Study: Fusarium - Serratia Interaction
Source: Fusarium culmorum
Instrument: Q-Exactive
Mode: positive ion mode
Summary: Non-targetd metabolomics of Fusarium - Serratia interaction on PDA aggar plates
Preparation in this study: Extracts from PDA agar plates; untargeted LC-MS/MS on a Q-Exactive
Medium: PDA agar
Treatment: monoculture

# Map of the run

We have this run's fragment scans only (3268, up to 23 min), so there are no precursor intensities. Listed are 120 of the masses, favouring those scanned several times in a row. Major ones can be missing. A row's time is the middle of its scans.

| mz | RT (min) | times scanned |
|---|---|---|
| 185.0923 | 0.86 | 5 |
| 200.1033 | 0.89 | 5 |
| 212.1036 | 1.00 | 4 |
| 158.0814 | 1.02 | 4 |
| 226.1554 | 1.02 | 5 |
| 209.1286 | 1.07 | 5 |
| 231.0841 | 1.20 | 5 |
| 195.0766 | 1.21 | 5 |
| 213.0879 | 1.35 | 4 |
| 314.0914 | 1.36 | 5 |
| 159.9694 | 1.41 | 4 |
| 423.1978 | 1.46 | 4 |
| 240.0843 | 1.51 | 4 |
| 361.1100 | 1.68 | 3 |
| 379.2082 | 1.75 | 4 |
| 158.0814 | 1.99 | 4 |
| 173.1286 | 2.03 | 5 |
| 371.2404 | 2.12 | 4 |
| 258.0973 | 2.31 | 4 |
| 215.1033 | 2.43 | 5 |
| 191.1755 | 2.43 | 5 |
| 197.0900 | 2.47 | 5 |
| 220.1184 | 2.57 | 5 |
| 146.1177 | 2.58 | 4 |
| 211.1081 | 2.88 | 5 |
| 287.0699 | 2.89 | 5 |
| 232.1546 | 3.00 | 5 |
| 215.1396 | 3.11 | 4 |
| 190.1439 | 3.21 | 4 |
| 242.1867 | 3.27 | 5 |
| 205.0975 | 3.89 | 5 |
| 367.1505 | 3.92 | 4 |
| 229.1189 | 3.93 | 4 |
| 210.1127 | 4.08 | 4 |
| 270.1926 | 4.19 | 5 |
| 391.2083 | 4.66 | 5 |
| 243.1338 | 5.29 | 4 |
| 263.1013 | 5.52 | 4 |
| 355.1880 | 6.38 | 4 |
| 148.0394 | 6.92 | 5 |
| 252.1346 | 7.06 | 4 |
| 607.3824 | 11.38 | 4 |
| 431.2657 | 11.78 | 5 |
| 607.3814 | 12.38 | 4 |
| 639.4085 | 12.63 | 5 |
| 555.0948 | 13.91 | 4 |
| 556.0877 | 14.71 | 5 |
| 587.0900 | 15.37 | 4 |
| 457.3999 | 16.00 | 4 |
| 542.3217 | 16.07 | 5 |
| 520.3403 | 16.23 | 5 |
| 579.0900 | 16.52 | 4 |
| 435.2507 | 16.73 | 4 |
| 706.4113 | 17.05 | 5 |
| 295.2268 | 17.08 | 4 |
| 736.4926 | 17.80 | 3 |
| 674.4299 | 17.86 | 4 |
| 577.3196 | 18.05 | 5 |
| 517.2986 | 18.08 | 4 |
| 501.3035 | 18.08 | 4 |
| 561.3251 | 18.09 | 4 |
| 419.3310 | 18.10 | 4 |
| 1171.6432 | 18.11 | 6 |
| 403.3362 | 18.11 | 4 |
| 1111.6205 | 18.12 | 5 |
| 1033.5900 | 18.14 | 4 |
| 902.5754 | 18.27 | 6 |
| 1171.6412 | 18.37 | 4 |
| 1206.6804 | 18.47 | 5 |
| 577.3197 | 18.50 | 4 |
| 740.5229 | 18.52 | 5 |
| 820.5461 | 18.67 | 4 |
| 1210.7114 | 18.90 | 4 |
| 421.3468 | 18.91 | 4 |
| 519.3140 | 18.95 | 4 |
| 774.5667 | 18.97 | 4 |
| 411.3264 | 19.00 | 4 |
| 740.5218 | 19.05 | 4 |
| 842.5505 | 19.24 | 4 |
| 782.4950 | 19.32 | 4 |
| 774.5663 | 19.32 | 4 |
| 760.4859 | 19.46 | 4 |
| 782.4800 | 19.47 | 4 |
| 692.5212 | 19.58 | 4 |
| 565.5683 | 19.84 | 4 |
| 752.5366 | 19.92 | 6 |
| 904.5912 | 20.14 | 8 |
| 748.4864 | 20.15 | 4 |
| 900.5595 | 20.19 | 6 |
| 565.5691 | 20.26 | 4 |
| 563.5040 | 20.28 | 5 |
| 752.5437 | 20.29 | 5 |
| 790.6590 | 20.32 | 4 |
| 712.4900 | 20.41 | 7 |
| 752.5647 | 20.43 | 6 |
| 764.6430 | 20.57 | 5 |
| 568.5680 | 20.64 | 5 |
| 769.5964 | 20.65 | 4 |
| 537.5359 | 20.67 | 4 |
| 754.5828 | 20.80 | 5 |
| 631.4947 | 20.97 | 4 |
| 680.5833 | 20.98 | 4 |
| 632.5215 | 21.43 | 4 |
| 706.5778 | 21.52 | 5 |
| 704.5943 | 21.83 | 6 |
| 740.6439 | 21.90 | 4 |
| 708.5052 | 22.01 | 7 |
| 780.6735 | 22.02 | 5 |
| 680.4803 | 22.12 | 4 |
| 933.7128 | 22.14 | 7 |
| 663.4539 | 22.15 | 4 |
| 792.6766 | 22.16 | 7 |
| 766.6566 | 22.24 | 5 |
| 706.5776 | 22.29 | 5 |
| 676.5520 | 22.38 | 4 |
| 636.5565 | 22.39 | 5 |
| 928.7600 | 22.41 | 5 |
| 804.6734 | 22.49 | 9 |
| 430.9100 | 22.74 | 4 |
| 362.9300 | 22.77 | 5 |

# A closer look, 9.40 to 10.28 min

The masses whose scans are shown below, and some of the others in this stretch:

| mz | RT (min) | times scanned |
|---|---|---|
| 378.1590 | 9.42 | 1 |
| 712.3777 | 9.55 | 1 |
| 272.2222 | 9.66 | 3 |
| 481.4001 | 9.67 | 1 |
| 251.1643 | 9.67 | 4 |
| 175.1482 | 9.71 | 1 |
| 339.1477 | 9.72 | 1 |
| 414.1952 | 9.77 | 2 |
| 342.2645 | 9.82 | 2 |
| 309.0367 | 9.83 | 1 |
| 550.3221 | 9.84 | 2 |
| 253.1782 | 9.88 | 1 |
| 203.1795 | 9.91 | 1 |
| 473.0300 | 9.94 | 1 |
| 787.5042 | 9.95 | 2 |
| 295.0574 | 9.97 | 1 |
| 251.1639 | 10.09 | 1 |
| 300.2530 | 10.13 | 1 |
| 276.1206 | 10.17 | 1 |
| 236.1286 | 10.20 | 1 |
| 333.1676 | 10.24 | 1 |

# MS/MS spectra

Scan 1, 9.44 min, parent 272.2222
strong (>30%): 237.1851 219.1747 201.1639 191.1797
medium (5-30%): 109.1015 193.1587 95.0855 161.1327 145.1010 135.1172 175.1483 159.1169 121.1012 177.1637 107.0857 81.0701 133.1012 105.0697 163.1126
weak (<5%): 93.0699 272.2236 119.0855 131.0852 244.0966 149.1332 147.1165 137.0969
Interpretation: Ion C15H30NO3+, likely [M+NH4]+ of C15H26O3; structure open. (p = 0.98).
Peak assignments: 81.0701: C6H9+; 95.0855: C7H11+; 105.0697: C8H9+; 107.0857: C8H11+; 109.1015: C8H13+; 121.1012: C9H13+; 133.1012: C10H13+; 135.1172: C10H15+; 145.1010: C11H13+; 159.1169: C12H15+; 161.1327: C12H17+; 175.1483: C13H19+; 177.1637: C13H21+; 191.1797: C14H23+; 193.1587: C13H21O+; 201.1639: C15H21+; 219.1747: C15H23O+ (loss of 2 H2O + NH3); 237.1851: C15H25O2+ (loss of H2O + NH3); 272.2236: C15H30NO3+ (precursor)

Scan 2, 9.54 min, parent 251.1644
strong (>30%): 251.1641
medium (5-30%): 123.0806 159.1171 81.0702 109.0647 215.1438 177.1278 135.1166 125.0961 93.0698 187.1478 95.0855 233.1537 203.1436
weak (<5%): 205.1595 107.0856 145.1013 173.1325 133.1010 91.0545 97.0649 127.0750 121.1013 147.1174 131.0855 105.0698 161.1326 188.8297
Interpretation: Ion C15H23O3+, likely [M+H]+ of C15H22O3; structure open. (p = 0.88).
Peak assignments: 81.0702: C6H9+; 91.0545: C7H7+; 93.0698: C7H9+; 95.0855: C7H11+; 97.0649: C6H9O+; 105.0698: C8H9+; 107.0856: C8H11+; 109.0647: C7H9O+; 121.1013: C9H13+; 123.0806: C8H11O+; 125.0961: C8H13O+; 127.0750: C7H11O2+; 131.0855: C10H11+; 133.1010: C10H13+; 135.1166: C10H15+; 145.1013: C11H13+; 147.1174: C11H15+; 159.1171: C12H15+ (loss of C3H8O3); 161.1326: C12H17+ (loss of C3H6O3); 173.1325: C13H17+ (loss of C2H6O3); 177.1278: C12H17O+ (loss of C3H6O2); 187.1478: C14H19+ (loss of CH2O2 + H2O); 203.1436: C14H19O+ (loss of CH4O2); 205.1595: C14H21O+ (loss of CH2O2); 215.1438: C15H19O+ (loss of 2 H2O); 233.1537: C15H21O2+ (loss of H2O); 251.1641: C15H23O3+ (precursor)

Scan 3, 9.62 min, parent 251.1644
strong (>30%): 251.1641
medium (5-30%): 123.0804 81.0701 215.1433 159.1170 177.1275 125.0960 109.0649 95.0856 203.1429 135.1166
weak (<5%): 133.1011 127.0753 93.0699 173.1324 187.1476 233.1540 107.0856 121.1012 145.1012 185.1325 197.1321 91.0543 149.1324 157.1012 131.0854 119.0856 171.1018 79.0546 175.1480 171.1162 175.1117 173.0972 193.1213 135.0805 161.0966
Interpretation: Composition C15H23O3+; not identified further. (p = 1.00).
Peak assignments: 79.0546: C6H7+; 81.0701: C6H9+; 91.0543: C7H7+; 93.0699: C7H9+; 95.0856: C7H11+; 107.0856: C8H11+; 109.0649: C7H9O+; 119.0856: C9H11+; 121.1012: C9H13+; 123.0804: C8H11O+; 125.0960: C8H13O+; 127.0753: C7H11O2+; 131.0854: C10H11+; 133.1011: C10H13+; 135.1166: C10H15+; 145.1012: C11H13+; 149.1324: C11H17+; 157.1012: C12H13+; 159.1170: C12H15+ (loss of C3H8O3); 171.1018: C9H15O3+ (loss of C6H8); 171.1162: C13H15+; 173.1324: C13H17+ (loss of C2H6O3); 175.1117: C12H15O+ (loss of C3H8O2); 175.1480: C13H19+ (loss of C2H4O3); 177.1275: C12H17O+ (loss of C3H6O2); 185.1325: C14H17+; 187.1476: C14H19+ (loss of CH2O2 + H2O); 197.1321: C15H17+ (loss of 3 H2O); 203.1429: C14H19O+ (loss of CH4O2); 215.1433: C15H19O+ (loss of 2 H2O); 233.1540: C15H21O2+ (loss of H2O); 251.1641: C15H23O3+ (precursor)

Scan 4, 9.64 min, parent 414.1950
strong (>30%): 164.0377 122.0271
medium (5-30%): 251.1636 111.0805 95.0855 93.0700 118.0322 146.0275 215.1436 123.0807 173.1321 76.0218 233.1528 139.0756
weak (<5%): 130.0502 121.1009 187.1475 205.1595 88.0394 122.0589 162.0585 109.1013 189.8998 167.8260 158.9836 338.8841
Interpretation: Ion C20H32NO6S+, likely [M+H]+ of C20H31NO6S; structure open. (p = 0.86).
Peak assignments: 76.0218: C2H6NS+; 93.0700: C7H9+; 95.0855: C7H11+; 111.0805: C7H11O+; 118.0322: C4H8NOS+; 121.1009: C9H13+; 122.0271: C3H8NO2S+; 123.0807: C8H11O+; 130.0502: C5H8NO3+; 139.0756: C8H11O2+; 146.0275: C5H8NO2S+; 164.0377: C5H10NO3S+; 173.1321: C13H17+; 215.1436: C15H19O+; 233.1528: C15H21O2+; 251.1636: C15H23O3+

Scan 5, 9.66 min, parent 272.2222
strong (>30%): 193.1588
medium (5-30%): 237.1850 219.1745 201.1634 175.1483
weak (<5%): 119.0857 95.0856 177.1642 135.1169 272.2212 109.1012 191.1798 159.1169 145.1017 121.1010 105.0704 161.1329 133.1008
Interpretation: Ion C15H30NO3+, likely [M+NH4]+ of C15H26O3; structure open. (p = 0.98).
Peak assignments: 119.0857: C9H11+; 175.1483: C13H19+; 193.1588: C13H21O+; 201.1634: C15H21+; 219.1745: C15H23O+ (loss of 2 H2O + NH3); 237.1850: C15H25O2+ (loss of H2O + NH3); 272.2212: C15H30NO3+ (precursor)

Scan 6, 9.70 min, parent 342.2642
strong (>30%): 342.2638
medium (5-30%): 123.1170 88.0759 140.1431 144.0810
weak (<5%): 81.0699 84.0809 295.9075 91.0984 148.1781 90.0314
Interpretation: Ion formula probably C19H36NO4+. (p = 0.71).
Peak assignments: 81.0699: C6H9+; 84.0809: C5H10N+; 88.0759: C4H10NO+; 123.1170: C9H15+; 140.1431: C9H18N+; 144.0810: C10H10N+; 342.2638: C19H36NO4+ (precursor)

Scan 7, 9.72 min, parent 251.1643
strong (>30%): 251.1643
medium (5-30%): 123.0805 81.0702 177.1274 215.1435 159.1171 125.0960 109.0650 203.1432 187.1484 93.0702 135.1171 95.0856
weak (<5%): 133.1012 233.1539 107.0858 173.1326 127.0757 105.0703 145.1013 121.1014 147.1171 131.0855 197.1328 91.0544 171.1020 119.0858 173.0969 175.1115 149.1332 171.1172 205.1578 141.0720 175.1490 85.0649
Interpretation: Ion C15H23O3+, likely [M+H]+ of C15H22O3; structure open. (p = 0.88).
Peak assignments: 81.0702: C6H9+; 85.0649: C5H9O+; 91.0544: C7H7+; 93.0702: C7H9+; 95.0856: C7H11+; 105.0703: C8H9+; 107.0858: C8H11+; 109.0650: C7H9O+; 119.0858: C9H11+; 121.1014: C9H13+; 123.0805: C8H11O+; 125.0960: C8H13O+; 127.0757: C7H11O2+; 131.0855: C10H11+; 133.1012: C10H13+; 135.1171: C10H15+; 145.1013: C11H13+; 147.1171: C11H15+; 149.1332: C11H17+; 159.1171: C12H15+ (loss of C3H8O3); 171.1020: C9H15O3+ (loss of C6H8); 171.1172: C13H15+; 173.0969: C12H13O+; 173.1326: C13H17+ (loss of C2H6O3); 175.1115: C12H15O+ (loss of C3H8O2); 175.1490: C13H19+ (loss of C2H4O3); 177.1274: C12H17O+ (loss of C3H6O2); 187.1484: C14H19+ (loss of CH2O2 + H2O); 197.1328: C15H17+ (loss of 3 H2O); 203.1432: C14H19O+ (loss of CH4O2); 205.1578: C14H21O+ (loss of CH2O2); 215.1435: C15H19O+ (loss of 2 H2O); 233.1539: C15H21O2+ (loss of H2O); 251.1643: C15H23O3+ (precursor)

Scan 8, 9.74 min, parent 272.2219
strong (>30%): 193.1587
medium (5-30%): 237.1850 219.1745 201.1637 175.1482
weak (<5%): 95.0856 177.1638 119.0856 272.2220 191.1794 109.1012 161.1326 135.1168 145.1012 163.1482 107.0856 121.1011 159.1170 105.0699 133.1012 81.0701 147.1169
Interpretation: Composition C15H30NO3+; not identified further. (p = 1.00).
Peak assignments: 175.1482: C13H19+; 193.1587: C13H21O+; 201.1637: C15H21+; 219.1745: C15H23O+ (loss of 2 H2O + NH3); 237.1850: C15H25O2+ (loss of H2O + NH3); 272.2220: C15H30NO3+ (precursor)

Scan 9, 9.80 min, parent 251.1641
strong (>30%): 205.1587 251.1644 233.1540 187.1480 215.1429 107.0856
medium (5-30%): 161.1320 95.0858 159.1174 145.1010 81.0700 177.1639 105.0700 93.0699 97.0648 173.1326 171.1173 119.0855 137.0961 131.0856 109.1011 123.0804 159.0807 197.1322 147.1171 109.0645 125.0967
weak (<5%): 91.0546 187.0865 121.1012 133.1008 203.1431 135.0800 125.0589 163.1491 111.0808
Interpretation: Ion C15H23O3+, likely [M+H]+ of C15H22O3; structure open. (p = 0.88).
Peak assignments: 81.0700: C6H9+; 91.0546: C7H7+; 93.0699: C7H9+; 95.0858: C7H11+; 97.0648: C6H9O+; 105.0700: C8H9+; 107.0856: C8H11+; 109.0645: C7H9O+; 109.1011: C8H13+; 119.0855: C9H11+; 121.1012: C9H13+; 123.0804: C8H11O+; 125.0967: C8H13O+; 131.0856: C10H11+; 133.1008: C10H13+; 137.0961: C9H13O+; 145.1010: C11H13+; 147.1171: C11H15+; 159.1174: C12H15+ (loss of C3H8O3); 161.1320: C12H17+ (loss of C3H6O3); 171.1173: C13H15+; 173.1326: C13H17+ (loss of C2H6O3); 177.1639: C13H21+ (loss of C2H2O3); 187.1480: C14H19+ (loss of CH2O2 + H2O); 197.1322: C15H17+ (loss of 3 H2O); 205.1587: C14H21O+ (loss of CH2O2); 215.1429: C15H19O+ (loss of 2 H2O); 233.1540: C15H21O2+ (loss of H2O); 251.1644: C15H23O3+ (precursor)

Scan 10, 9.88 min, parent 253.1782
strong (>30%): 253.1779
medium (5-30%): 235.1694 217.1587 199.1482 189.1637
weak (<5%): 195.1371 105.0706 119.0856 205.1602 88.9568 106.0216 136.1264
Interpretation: By mass alone: 119.0856 C9H11+.

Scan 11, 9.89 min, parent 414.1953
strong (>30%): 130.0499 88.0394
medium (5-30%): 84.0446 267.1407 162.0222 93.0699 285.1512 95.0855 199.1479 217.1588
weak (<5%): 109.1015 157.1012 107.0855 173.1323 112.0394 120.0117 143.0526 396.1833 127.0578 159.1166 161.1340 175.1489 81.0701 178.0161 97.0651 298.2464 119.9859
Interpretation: Composition C20H32NO6S+; not identified further. (p = 0.92).
Peak assignments: 84.0446: C4H6NO+; 88.0394: C3H6NO2+; 93.0699: C7H9+; 95.0855: C7H11+; 130.0499: C5H8NO3+; 162.0222: C5H8NO3S+; 199.1479: C15H19+; 217.1588: C15H21O+; 267.1407: C15H23O2S+; 285.1512: C15H25O3S+

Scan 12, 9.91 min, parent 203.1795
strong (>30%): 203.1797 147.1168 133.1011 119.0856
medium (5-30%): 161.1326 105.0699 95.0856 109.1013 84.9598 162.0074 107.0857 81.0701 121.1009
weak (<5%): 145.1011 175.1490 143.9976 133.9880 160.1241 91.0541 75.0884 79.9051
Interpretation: Composition C15H23+; not identified further. (p = 1.00).
Peak assignments: 81.0701: C6H9+; 91.0541: C7H7+; 95.0856: C7H11+; 105.0699: C8H9+ (loss of C7H14); 107.0857: C8H11+ (loss of C7H12); 109.1013: C8H13+ (loss of C7H10); 119.0856: C9H11+ (loss of C6H12); 121.1009: C9H13+ (loss of C6H10); 133.1011: C10H13+ (loss of C5H10); 145.1011: C11H13+ (loss of C4H10); 147.1168: C11H15+ (loss of C4H8); 161.1326: C12H17+ (loss of C3H6); 175.1490: C13H19+ (loss of C2H4); 203.1797: C15H23+ (precursor)

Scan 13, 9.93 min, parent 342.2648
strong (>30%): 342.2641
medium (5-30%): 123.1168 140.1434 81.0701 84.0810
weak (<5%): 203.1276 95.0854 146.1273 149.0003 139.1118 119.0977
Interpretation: Composition C19H36NO4+; not identified further. (p = 1.00). Class: Fatty Acyls.
Peak assignments: 81.0701: C6H9+; 84.0810: C5H10N+; 95.0854: C7H11+; 123.1168: C9H15+; 140.1434: C9H18N+; 203.1276: C10H19O4+; 342.2641: C19H36NO4+ (precursor)

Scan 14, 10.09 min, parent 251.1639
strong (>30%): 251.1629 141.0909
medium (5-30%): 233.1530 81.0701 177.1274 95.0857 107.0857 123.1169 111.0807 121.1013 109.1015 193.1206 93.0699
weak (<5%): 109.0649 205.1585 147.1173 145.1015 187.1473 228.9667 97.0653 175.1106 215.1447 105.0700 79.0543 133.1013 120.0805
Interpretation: Composition C15H23O3+; not identified further. (p = 0.99).
Peak assignments: 79.0543: C6H7+; 81.0701: C6H9+; 93.0699: C7H9+; 95.0857: C7H11+; 97.0653: C6H9O+; 105.0700: C8H9+; 107.0857: C8H11+; 109.0649: C7H9O+; 109.1015: C8H13+; 111.0807: C7H11O+; 121.1013: C9H13+; 123.1169: C9H15+; 133.1013: C10H13+; 141.0909: C8H13O2+; 145.1015: C11H13+; 147.1173: C11H15+; 177.1274: C12H17O+ (loss of C3H6O2); 187.1473: C14H19+ (loss of CH2O2 + H2O); 205.1585: C14H21O+ (loss of CH2O2); 233.1530: C15H21O2+ (loss of H2O); 251.1629: C15H23O3+ (precursor)

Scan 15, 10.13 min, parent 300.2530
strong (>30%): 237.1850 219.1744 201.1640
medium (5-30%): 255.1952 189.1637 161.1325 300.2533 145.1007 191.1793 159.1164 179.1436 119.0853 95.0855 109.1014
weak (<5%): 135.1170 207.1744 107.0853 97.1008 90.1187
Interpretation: Ion C17H34NO3+, likely [M+NH4]+ of C17H30O3; structure open. (p = 0.94).
Peak assignments: 95.0855: C7H11+; 109.1014: C8H13+; 119.0853: C9H11+; 135.1170: C10H15+; 145.1007: C11H13+; 159.1164: C12H15+; 161.1325: C12H17+; 189.1637: C14H21+; 191.1793: C14H23+; 201.1640: C15H21+; 207.1744: C14H23O+; 219.1744: C15H23O+; 237.1850: C15H25O2+; 255.1952: C15H27O3+ (loss of C2H7N); 300.2533: C17H34NO3+ (precursor)

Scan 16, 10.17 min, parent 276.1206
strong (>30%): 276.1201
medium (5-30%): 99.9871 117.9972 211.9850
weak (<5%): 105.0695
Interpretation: Ion formula probably C13H19NNaO4+.

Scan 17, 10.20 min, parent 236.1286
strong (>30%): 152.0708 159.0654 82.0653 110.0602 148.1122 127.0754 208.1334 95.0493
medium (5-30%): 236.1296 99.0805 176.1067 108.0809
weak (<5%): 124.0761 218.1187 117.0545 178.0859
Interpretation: Ion C13H18NO3+, likely [M+H]+ of C13H17NO3; structure open. (p = 0.85).
Peak assignments: 82.0653: C5H8N+; 95.0493: C6H7O+; 99.0805: C6H11O+; 108.0809: C7H10N+; 110.0602: C6H8NO+; 124.0761: C7H10NO+; 127.0754: C7H11O2+; 148.1122: C10H14N+ (loss of C3H4O3); 152.0708: C8H10NO2+ (loss of C5H8O); 176.1067: C11H14NO+ (loss of C2H4O2); 208.1334: C12H18NO2+ (loss of CO); 236.1296: C13H18NO3+ (precursor)

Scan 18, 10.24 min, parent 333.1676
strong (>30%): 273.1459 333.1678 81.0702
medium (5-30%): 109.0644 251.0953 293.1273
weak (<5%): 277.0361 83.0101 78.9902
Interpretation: Ion C17H26NaO5+, likely [M+Na]+ of C17H26O5; structure open. (p = 0.98).
Peak assignments: 81.0702: C6H9+; 83.0101: C2H4NaO2+; 109.0644: C7H9O+; 273.1459: C15H22NaO3+ (loss of C2H4O2); 333.1678: C17H26NaO5+ (precursor)
Chance of each structure for C17H26O5 [M+Na]+: 0.12 CC(=O)OC1CCC2(CO2)C(C2(C)OC2CC=C(C)C)C1O; 0.88 not listed

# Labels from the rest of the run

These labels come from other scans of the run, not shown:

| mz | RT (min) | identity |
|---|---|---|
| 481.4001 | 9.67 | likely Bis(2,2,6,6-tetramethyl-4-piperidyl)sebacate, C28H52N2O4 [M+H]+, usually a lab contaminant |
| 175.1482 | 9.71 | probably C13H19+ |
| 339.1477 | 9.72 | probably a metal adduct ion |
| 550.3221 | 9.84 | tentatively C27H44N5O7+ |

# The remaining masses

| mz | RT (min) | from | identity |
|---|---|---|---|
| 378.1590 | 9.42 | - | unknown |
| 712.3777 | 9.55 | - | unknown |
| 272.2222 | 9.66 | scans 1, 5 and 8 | probably C15H26O3 [M+NH4]+ |
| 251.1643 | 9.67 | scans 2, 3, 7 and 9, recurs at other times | probably C15H22O3 [M+H]+ (perhaps background, or a peak's tail) |
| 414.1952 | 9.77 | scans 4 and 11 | probably C20H31NO6S [M+H]+ |
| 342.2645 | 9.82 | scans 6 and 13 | tentatively C19H36NO4+ |
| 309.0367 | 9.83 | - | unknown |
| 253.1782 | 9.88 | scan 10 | unknown |
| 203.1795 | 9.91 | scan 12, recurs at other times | C15H23+ (perhaps background, or a peak's tail) |
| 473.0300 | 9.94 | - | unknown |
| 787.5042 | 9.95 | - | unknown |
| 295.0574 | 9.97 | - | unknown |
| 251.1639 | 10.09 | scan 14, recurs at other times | C15H23O3+ (perhaps background, or a peak's tail) |
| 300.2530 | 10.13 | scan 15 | probably C17H30O3 [M+NH4]+ |
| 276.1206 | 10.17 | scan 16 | tentatively C13H19NNaO4+ |
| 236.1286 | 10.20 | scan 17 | probably C13H17NO3 [M+H]+ |
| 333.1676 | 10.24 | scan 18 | probably C17H26O5 [M+Na]+ |